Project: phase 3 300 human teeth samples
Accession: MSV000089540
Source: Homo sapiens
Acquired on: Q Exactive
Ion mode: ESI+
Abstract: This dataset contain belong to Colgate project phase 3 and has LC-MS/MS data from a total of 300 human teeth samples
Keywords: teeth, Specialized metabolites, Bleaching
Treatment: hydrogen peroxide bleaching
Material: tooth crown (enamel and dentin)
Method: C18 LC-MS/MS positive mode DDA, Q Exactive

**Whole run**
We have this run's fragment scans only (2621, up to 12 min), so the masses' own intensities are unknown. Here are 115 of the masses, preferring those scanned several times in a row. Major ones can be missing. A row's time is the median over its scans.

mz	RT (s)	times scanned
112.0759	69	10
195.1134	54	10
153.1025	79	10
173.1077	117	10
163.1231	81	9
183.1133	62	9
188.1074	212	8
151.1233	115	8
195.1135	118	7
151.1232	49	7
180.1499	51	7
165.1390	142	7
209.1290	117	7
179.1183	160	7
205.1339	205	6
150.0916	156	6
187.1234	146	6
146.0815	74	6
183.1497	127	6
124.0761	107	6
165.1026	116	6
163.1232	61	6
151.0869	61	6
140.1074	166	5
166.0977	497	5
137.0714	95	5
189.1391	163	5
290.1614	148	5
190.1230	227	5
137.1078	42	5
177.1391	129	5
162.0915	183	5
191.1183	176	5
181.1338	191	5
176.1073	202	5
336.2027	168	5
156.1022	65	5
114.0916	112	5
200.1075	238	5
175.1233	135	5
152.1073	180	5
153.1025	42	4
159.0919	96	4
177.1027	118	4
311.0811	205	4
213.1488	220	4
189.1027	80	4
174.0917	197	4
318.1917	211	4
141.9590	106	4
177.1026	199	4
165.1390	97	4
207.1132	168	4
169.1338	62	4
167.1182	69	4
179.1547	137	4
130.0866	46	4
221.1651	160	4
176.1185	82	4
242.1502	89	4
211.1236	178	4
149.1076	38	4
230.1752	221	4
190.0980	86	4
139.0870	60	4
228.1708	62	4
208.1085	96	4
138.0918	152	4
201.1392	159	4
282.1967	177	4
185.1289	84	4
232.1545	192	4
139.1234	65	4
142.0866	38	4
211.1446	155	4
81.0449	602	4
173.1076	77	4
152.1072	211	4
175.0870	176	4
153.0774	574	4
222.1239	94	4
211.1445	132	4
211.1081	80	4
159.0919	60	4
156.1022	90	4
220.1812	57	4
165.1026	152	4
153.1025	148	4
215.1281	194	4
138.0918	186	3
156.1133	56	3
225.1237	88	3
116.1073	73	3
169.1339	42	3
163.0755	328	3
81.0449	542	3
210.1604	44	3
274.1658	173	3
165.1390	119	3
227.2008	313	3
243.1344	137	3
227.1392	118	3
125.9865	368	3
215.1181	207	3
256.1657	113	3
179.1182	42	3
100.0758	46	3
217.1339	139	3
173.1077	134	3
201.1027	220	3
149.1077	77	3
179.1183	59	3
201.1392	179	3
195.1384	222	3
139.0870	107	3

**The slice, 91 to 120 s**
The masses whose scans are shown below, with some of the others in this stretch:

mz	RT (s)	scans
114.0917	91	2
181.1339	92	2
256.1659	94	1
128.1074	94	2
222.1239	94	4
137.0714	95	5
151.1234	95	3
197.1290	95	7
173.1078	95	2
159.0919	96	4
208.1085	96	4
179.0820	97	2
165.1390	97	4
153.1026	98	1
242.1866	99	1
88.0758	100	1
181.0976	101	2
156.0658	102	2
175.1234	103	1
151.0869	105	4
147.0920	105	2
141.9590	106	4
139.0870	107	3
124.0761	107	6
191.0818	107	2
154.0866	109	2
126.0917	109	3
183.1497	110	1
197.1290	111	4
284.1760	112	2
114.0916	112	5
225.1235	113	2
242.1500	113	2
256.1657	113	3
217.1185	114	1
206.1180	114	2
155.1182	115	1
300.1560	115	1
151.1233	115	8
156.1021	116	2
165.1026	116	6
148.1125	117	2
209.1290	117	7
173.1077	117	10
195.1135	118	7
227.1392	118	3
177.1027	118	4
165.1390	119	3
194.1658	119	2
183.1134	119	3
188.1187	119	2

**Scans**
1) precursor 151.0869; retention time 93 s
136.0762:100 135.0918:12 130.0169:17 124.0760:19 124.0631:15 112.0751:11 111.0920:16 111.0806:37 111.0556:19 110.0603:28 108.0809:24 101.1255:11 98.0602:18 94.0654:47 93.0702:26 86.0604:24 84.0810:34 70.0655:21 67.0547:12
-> Composition C8H11N2O+; not identified further.
Peaks:
- m/z 67.0547 C5H7+
- m/z 70.0655 C4H8N+
- m/z 84.0810 C5H10N+
- m/z 86.0604 C4H8NO+
- m/z 93.0702 C7H9+
- m/z 94.0654 C6H8N+
- m/z 98.0602 C5H8NO+
- m/z 108.0809 C7H10N+
- m/z 110.0603 C6H8NO+
- m/z 111.0556 C5H7N2O+
- m/z 111.0806 C7H11O+
- m/z 112.0751 C6H10NO+
- m/z 124.0631 C6H8N2O+•
- m/z 124.0760 C7H10NO+
Ranked candidates for C8H12N2O2 [M+H-H2O]+:
- Hexamethylene diisocyanate, O=C=NCCCCCCN=C=O 0.15
- not listed 0.85

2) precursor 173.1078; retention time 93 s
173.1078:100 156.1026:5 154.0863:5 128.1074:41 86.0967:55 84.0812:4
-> Tentative composition C11H13N2+.

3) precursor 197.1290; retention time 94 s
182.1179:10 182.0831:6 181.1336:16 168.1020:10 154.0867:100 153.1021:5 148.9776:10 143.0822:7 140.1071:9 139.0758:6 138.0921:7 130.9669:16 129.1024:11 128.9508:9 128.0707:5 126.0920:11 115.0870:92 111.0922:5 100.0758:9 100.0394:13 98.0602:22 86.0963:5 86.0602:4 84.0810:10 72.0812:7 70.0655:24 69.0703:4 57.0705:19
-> Tentative composition C10H17N2O2+.
Peaks:
- m/z 57.0705 C4H9+
- m/z 69.0703 C5H9+
- m/z 70.0655 C4H8N+
- m/z 72.0812 C4H10N+
- m/z 84.0810 C5H10N+
- m/z 86.0602 C4H8NO+
- m/z 86.0963 C5H12N+
- m/z 98.0602 C5H8NO+
- m/z 100.0394 C4H6NO2+
- m/z 100.0758 C5H10NO+
- m/z 111.0922 C6H11N2+
- m/z 115.0870 C5H11N2O+
- m/z 126.0920 C7H12NO+
- m/z 128.0707 C6H10NO2+
- m/z 129.1024 C6H13N2O+
- m/z 138.0921 C8H12NO+
- m/z 139.0758 C8H11O2+
- m/z 140.1071 C8H14NO+
- m/z 143.0822 C6H11N2O2+
- m/z 153.1021 C8H13N2O+
- m/z 154.0867 C8H12NO2+
- m/z 168.1020 C9H14NO2+

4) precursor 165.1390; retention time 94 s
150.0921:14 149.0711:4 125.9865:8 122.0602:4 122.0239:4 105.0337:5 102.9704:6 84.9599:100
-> Tentative composition C10H17N2+. This scan alone may not settle the call. Much of the strong signal is not assigned to this ion.

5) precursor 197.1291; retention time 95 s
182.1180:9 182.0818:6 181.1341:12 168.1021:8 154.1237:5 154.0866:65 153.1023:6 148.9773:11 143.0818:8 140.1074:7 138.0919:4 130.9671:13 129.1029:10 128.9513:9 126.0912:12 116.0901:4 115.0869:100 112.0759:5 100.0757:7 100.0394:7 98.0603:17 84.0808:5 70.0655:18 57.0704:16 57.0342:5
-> Tentative composition C10H17N2O2+.
Peaks:
- m/z 57.0342 C3H5O+
- m/z 57.0704 C4H9+
- m/z 70.0655 C4H8N+
- m/z 84.0808 C5H10N+
- m/z 98.0603 C5H8NO+
- m/z 100.0394 C4H6NO2+
- m/z 100.0757 C5H10NO+
- m/z 112.0759 C6H10NO+
- m/z 115.0869 C5H11N2O+
- m/z 126.0912 C7H12NO+
- m/z 129.1029 C6H13N2O+
- m/z 138.0919 C8H12NO+
- m/z 140.1074 C8H14NO+
- m/z 143.0818 C6H11N2O2+
- m/z 153.1023 C8H13N2O+
- m/z 154.0866 C8H12NO2+
- m/z 154.1237 C9H16NO+
- m/z 168.1021 C9H14NO2+

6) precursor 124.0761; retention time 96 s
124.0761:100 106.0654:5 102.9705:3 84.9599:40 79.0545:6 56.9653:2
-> Ion C7H10NO+, likely [M+H]+ of C7H9NO; structure open.

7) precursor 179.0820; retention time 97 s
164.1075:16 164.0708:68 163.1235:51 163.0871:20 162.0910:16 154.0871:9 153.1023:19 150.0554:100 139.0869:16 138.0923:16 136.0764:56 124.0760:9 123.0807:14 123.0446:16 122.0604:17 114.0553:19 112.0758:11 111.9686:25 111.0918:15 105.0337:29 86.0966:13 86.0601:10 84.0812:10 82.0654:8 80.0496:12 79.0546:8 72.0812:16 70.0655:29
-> Composition C9H11N2O2+; not identified further. This scan alone may not settle the call.
Peaks:
- m/z 70.0655 C4H8N+
- m/z 79.0546 C6H7+
- m/z 80.0496 C5H6N+
- m/z 82.0654 C5H8N+
- m/z 86.0601 C4H8NO+
- m/z 105.0337 C7H5O+
- m/z 112.0758 C6H10NO+
- m/z 114.0553 C5H8NO2+
- m/z 122.0604 C7H8NO+
- m/z 123.0446 C7H7O2+
- m/z 123.0807 C8H11O+
- m/z 124.0760 C7H10NO+
- m/z 136.0764 C8H10NO+
- m/z 150.0554 C8H8NO2+

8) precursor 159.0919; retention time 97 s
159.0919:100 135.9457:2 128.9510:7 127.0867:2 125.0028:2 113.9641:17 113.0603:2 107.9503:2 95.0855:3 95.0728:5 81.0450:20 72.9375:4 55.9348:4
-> Ion C10H11N2+, likely [M+H]+ of C10H10N2; structure open.

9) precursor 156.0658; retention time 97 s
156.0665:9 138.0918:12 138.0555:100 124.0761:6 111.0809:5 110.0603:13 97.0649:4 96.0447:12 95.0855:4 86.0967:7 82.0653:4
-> Ion C7H10NO3+, likely [M+H]+ of C7H9NO3; structure open.
Peaks:
- m/z 82.0653 C5H8N+
- m/z 96.0447 C5H6NO+
- m/z 97.0649 C6H9O+
- m/z 110.0603 C6H8NO+
- m/z 138.0555 C7H8NO2+
- m/z 156.0665 C7H10NO3+ (precursor)
Ranked candidates for C7H9NO3 [M+H]+:
- 3-(5-oxo-1,2-dihydropyrrol-4-yl)propanoic acid, O=C(O)CCC1=CCNC1=O 0.21
- 3-(5-methyl-1,3-oxazol-4-yl)propanoic acid, Cc1ocnc1CCC(=O)O 0.05
- not listed 0.74

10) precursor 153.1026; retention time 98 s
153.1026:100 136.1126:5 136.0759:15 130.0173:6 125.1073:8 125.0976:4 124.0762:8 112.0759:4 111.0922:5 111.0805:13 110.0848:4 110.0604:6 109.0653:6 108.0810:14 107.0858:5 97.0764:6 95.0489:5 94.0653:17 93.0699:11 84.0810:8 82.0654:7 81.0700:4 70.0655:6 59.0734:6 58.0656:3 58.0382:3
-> Composition C8H13N2O+; not identified further.
Peaks:
- m/z 58.0656 C3H8N+
- m/z 70.0655 C4H8N+
- m/z 81.0700 C6H9+
- m/z 82.0654 C5H8N+
- m/z 84.0810 C5H10N+
- m/z 93.0699 C7H9+
- m/z 94.0653 C6H8N+
- m/z 95.0489 C6H7O+
- m/z 97.0764 C5H9N2+
- m/z 108.0810 C7H10N+
- m/z 109.0653 C7H9O+
- m/z 110.0604 C6H8NO+
- m/z 111.0805 C7H11O+
- m/z 111.0922 C6H11N2+
- m/z 112.0759 C6H10NO+
- m/z 124.0762 C7H10NO+
- m/z 125.1073 C7H13N2+
- m/z 136.0759 C8H10NO+
- m/z 153.1026 C8H13N2O+ (precursor)

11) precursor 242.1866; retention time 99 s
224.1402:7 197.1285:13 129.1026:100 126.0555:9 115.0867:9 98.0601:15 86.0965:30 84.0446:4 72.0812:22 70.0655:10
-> Composition C12H24N3O2+; not identified further. Class: Carboxylic acids and derivatives.
Peaks:
- m/z 70.0655 C4H8N+
- m/z 72.0812 C4H10N+
- m/z 84.0446 C4H6NO+
- m/z 86.0965 C5H12N+
- m/z 98.0601 C5H8NO+
- m/z 115.0867 C5H11N2O+
- m/z 126.0555 C6H8NO2+
- m/z 129.1026 C6H13N2O+
- m/z 197.1285 C10H17N2O2+
Ranked candidates:
- isoleucyl-lysine, CCC(C)C(N)C(=O)NC(CCCCN)C(=O)O as [M+H-H2O]+ 0.09
- 3-(4-aminobutyl)-6-(2-methylpropyl)piperazine-2,5-dione, CC(C)CC1NC(=O)C(CCCCN)NC1=O as [M+H]+ 0.08
- not listed 0.83

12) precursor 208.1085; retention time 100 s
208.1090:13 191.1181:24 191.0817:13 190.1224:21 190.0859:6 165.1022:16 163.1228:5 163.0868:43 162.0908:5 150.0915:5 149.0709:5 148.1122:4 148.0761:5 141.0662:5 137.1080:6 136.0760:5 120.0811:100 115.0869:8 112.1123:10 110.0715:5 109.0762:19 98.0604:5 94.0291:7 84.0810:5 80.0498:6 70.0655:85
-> Composition C10H14N3O2+; not identified further.
Peaks:
- m/z 70.0655 C4H8N+
- m/z 80.0498 C5H6N+
- m/z 84.0810 C5H10N+
- m/z 94.0291 C5H4NO+
- m/z 98.0604 C5H8NO+
- m/z 109.0762 C6H9N2+
- m/z 110.0715 C5H8N3+
- m/z 112.1123 C7H14N+
- m/z 115.0869 C5H11N2O+
- m/z 120.0811 C8H10N+
- m/z 136.0760 C8H10NO+
- m/z 137.1080 C8H13N2+
- m/z 141.0662 C6H9N2O2+
- m/z 148.0761 C9H10NO+
- m/z 149.0709 C8H9N2O+
- m/z 150.0915 C9H12NO+
- m/z 163.0868 C9H11N2O+
- m/z 165.1022 C9H13N2O+
- m/z 191.0817 C10H11N2O2+
- m/z 208.1090 C10H14N3O2+ (precursor)

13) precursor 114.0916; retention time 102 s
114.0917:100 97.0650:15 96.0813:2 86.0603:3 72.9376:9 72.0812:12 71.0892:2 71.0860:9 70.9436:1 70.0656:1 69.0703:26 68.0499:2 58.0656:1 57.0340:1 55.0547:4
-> Composition C6H12NO+; not identified further.
Peaks:
- m/z 55.0547 C4H7+
- m/z 57.0340 C3H5O+
- m/z 58.0656 C3H8N+
- m/z 68.0499 C4H6N+
- m/z 69.0703 C5H9+
- m/z 70.0656 C4H8N+
- m/z 71.0860 C5H11+
- m/z 72.0812 C4H10N+
- m/z 86.0603 C4H8NO+
- m/z 96.0813 C6H10N+
- m/z 97.0650 C6H9O+
- m/z 114.0917 C6H12NO+ (precursor)

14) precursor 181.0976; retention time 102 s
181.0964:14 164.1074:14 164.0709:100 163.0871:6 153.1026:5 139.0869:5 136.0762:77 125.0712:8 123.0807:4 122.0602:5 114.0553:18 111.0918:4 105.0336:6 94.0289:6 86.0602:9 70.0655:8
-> Composition C9H13N2O2+; not identified further.
Peaks:
- m/z 70.0655 C4H8N+
- m/z 86.0602 C4H8NO+
- m/z 94.0289 C5H4NO+
- m/z 105.0336 C7H5O+
- m/z 111.0918 C6H11N2+
- m/z 114.0553 C5H8NO2+
- m/z 122.0602 C7H8NO+
- m/z 123.0807 C8H11O+
- m/z 125.0712 C6H9N2O+
- m/z 136.0762 C8H10NO+
- m/z 139.0869 C7H11N2O+
- m/z 153.1026 C8H13N2O+
- m/z 163.0871 C9H11N2O+
- m/z 164.0709 C9H10NO2+
- m/z 181.0964 C9H13N2O2+ (precursor)

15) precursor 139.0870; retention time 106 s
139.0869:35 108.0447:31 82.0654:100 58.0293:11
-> Ion C7H11N2O+, likely [M+H]+ of C7H10N2O; structure open.
Peaks:
- m/z 58.0293 C2H4NO+
- m/z 82.0654 C5H8N+
- m/z 108.0447 C6H6NO+
- m/z 139.0869 C7H11N2O+ (precursor)

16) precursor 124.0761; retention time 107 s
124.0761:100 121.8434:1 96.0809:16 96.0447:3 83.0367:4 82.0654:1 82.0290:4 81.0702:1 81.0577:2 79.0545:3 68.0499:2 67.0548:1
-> Composition C7H10NO+; not identified further.
Peaks:
- m/z 67.0548 C5H7+
- m/z 68.0499 C4H6N+
- m/z 79.0545 C6H7+
- m/z 81.0702 C6H9+
- m/z 82.0290 C4H4NO+
- m/z 82.0654 C5H8N+
- m/z 96.0447 C5H6NO+
- m/z 96.0809 C6H10N+
- m/z 124.0761 C7H10NO+ (precursor)

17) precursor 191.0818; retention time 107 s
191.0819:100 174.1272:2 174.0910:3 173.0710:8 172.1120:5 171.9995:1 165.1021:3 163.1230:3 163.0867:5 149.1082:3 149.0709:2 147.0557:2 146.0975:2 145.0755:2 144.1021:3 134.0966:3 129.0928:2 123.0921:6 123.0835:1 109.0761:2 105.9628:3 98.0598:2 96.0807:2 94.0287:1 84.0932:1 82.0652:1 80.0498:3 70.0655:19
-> Composition C10H11N2O2+; not identified further.
Peaks:
- m/z 70.0655 C4H8N+
- m/z 80.0498 C5H6N+
- m/z 82.0652 C5H8N+
- m/z 94.0287 C5H4NO+
- m/z 98.0598 C5H8NO+
- m/z 109.0761 C6H9N2+
- m/z 145.0755 C9H9N2+
- m/z 147.0557 C8H7N2O+
- m/z 149.0709 C8H9N2O+
- m/z 163.0867 C9H11N2O+
- m/z 173.0710 C10H9N2O+
- m/z 191.0819 C10H11N2O2+ (precursor)
Ranked candidates:
- 1,7-diazatricyclo[7.3.0.03,7]dodeca-3,5-diene-2,8-dione, O=C1c2cccn2C(=O)C2CCCN12 as [M+H]+ 0.08
- 1-(1H-pyrrole-2-carbonyl)pyrrolidine-2-carboxylic acid, O=C(O)C1CCCN1C(=O)c1ccc[nH]1 as [M+H-H2O]+ 0.08
- not listed 0.84

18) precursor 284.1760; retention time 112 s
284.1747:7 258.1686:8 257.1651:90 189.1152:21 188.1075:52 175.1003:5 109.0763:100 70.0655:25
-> Composition C17H22N3O+; not identified further.
Peaks:
- m/z 70.0655 C4H8N+
- m/z 109.0763 C6H9N2+
- m/z 188.1075 C12H14NO+
- m/z 189.1152 C12H15NO+•
- m/z 257.1651 C16H21N2O+
- m/z 284.1747 C17H22N3O+ (precursor)

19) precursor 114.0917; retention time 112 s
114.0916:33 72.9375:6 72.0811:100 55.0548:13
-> Composition C6H12NO+; not identified further.
Peaks:
- m/z 55.0548 C4H7+
- m/z 72.0811 C4H10N+
- m/z 114.0916 C6H12NO+ (precursor)

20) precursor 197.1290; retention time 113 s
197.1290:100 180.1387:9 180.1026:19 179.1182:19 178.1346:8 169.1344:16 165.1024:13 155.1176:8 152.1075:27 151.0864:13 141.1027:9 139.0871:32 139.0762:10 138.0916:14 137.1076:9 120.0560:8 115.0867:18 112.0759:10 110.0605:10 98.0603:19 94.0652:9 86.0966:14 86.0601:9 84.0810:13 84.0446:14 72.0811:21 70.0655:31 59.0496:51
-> Tentative composition C10H17N2O2+.
Peaks:
- m/z 59.0496 C3H7O+
- m/z 70.0655 C4H8N+
- m/z 72.0811 C4H10N+
- m/z 84.0446 C4H6NO+
- m/z 84.0810 C5H10N+
- m/z 86.0601 C4H8NO+
- m/z 86.0966 C5H12N+
- m/z 94.0652 C6H8N+
- m/z 98.0603 C5H8NO+
- m/z 110.0605 C6H8NO+
- m/z 112.0759 C6H10NO+
- m/z 115.0867 C5H11N2O+
- m/z 137.1076 C8H13N2+
- m/z 138.0916 C8H12NO+
- m/z 139.0762 C8H11O2+
- m/z 139.0871 C7H11N2O+
- m/z 141.1027 C7H13N2O+
- m/z 151.0864 C8H11N2O+
- m/z 152.1075 C9H14NO+
- m/z 155.1176 C8H15N2O+
- m/z 165.1024 C9H13N2O+
- m/z 169.1344 C9H17N2O+
- m/z 179.1182 C10H15N2O+
- m/z 180.1026 C10H14NO2+
- m/z 197.1290 C10H17N2O2+ (precursor)

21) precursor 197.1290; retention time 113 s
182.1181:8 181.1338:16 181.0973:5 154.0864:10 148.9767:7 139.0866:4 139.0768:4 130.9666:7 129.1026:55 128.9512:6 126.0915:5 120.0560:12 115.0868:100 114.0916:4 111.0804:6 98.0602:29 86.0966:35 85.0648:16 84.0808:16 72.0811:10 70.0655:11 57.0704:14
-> Tentative composition C10H17N2O2+.
Peaks:
- m/z 57.0704 C4H9+
- m/z 70.0655 C4H8N+
- m/z 72.0811 C4H10N+
- m/z 84.0808 C5H10N+
- m/z 85.0648 C5H9O+
- m/z 86.0966 C5H12N+
- m/z 98.0602 C5H8NO+
- m/z 111.0804 C7H11O+
- m/z 114.0916 C6H12NO+
- m/z 115.0868 C5H11N2O+
- m/z 126.0915 C7H12NO+
- m/z 129.1026 C6H13N2O+
- m/z 139.0866 C7H11N2O+
- m/z 154.0864 C8H12NO2+
- m/z 181.0973 C9H13N2O2+

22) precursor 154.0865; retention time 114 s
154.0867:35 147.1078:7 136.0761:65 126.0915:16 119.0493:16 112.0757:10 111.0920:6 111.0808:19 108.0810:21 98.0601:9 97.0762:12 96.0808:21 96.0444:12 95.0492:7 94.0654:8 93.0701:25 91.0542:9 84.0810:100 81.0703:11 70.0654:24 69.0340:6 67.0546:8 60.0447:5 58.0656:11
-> Composition C8H12NO2+; not identified further.
Peaks:
- m/z 58.0656 C3H8N+
- m/z 60.0447 C2H6NO+
- m/z 67.0546 C5H7+
- m/z 69.0340 C4H5O+
- m/z 70.0654 C4H8N+
- m/z 81.0703 C6H9+
- m/z 84.0810 C5H10N+
- m/z 91.0542 C7H7+
- m/z 93.0701 C7H9+
- m/z 94.0654 C6H8N+
- m/z 95.0492 C6H7O+
- m/z 96.0444 C5H6NO+
- m/z 96.0808 C6H10N+
- m/z 98.0601 C5H8NO+
- m/z 108.0810 C7H10N+
- m/z 111.0808 C7H11O+
- m/z 112.0757 C6H10NO+
- m/z 119.0493 C8H7O+
- m/z 126.0915 C7H12NO+
- m/z 136.0761 C8H10NO+
- m/z 154.0867 C8H12NO2+ (precursor)

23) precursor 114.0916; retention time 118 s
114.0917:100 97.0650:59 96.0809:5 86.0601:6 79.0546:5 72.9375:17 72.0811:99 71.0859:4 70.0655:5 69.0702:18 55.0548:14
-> Composition C6H12NO+; not identified further.
Peaks:
- m/z 55.0548 C4H7+
- m/z 69.0702 C5H9+
- m/z 70.0655 C4H8N+
- m/z 71.0859 C5H11+
- m/z 72.0811 C4H10N+
- m/z 79.0546 C6H7+
- m/z 86.0601 C4H8NO+
- m/z 96.0809 C6H10N+
- m/z 97.0650 C6H9O+
- m/z 114.0917 C6H12NO+ (precursor)

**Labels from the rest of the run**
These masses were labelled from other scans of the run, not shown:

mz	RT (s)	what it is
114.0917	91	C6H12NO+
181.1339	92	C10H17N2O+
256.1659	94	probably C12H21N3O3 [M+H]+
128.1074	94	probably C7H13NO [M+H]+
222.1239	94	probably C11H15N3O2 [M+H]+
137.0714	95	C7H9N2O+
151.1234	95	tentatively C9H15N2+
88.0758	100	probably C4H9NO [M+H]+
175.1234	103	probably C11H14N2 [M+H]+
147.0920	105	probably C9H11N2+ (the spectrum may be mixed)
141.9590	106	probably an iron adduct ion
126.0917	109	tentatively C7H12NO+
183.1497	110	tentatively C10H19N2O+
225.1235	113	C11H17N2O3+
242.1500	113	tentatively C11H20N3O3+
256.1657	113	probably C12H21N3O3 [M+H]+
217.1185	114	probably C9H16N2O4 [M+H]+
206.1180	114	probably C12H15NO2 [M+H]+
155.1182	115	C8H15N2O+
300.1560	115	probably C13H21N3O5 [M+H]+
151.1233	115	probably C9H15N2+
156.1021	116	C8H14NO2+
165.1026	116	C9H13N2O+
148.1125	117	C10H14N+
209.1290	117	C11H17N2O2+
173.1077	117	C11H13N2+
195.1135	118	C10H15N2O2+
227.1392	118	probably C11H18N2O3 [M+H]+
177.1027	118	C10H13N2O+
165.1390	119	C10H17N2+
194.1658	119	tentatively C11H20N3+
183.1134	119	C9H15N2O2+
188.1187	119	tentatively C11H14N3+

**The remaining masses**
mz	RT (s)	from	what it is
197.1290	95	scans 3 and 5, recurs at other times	tentatively C10H17N2O2+ (perhaps background, or a peak's tail)
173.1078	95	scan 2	tentatively C11H13N2+
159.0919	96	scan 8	probably C10H10N2 [M+H]+
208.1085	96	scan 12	C10H14N3O2+
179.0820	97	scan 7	probably C9H11N2O2+
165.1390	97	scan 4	tentatively C10H17N2+ (the spectrum may be mixed)
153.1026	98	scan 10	C8H13N2O+
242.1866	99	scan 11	C12H24N3O2+
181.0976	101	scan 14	C9H13N2O2+
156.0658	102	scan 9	probably C7H9NO3 [M+H]+
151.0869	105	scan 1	C8H11N2O+
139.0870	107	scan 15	probably C7H10N2O [M+H]+
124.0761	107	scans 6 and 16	probably C7H9NO [M+H]+
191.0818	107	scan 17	C10H11N2O2+
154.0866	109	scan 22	C8H12NO2+
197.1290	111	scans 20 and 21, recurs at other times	tentatively C10H17N2O2+ (perhaps background, or a peak's tail)
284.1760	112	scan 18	C17H22N3O+
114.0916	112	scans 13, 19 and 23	C6H12NO+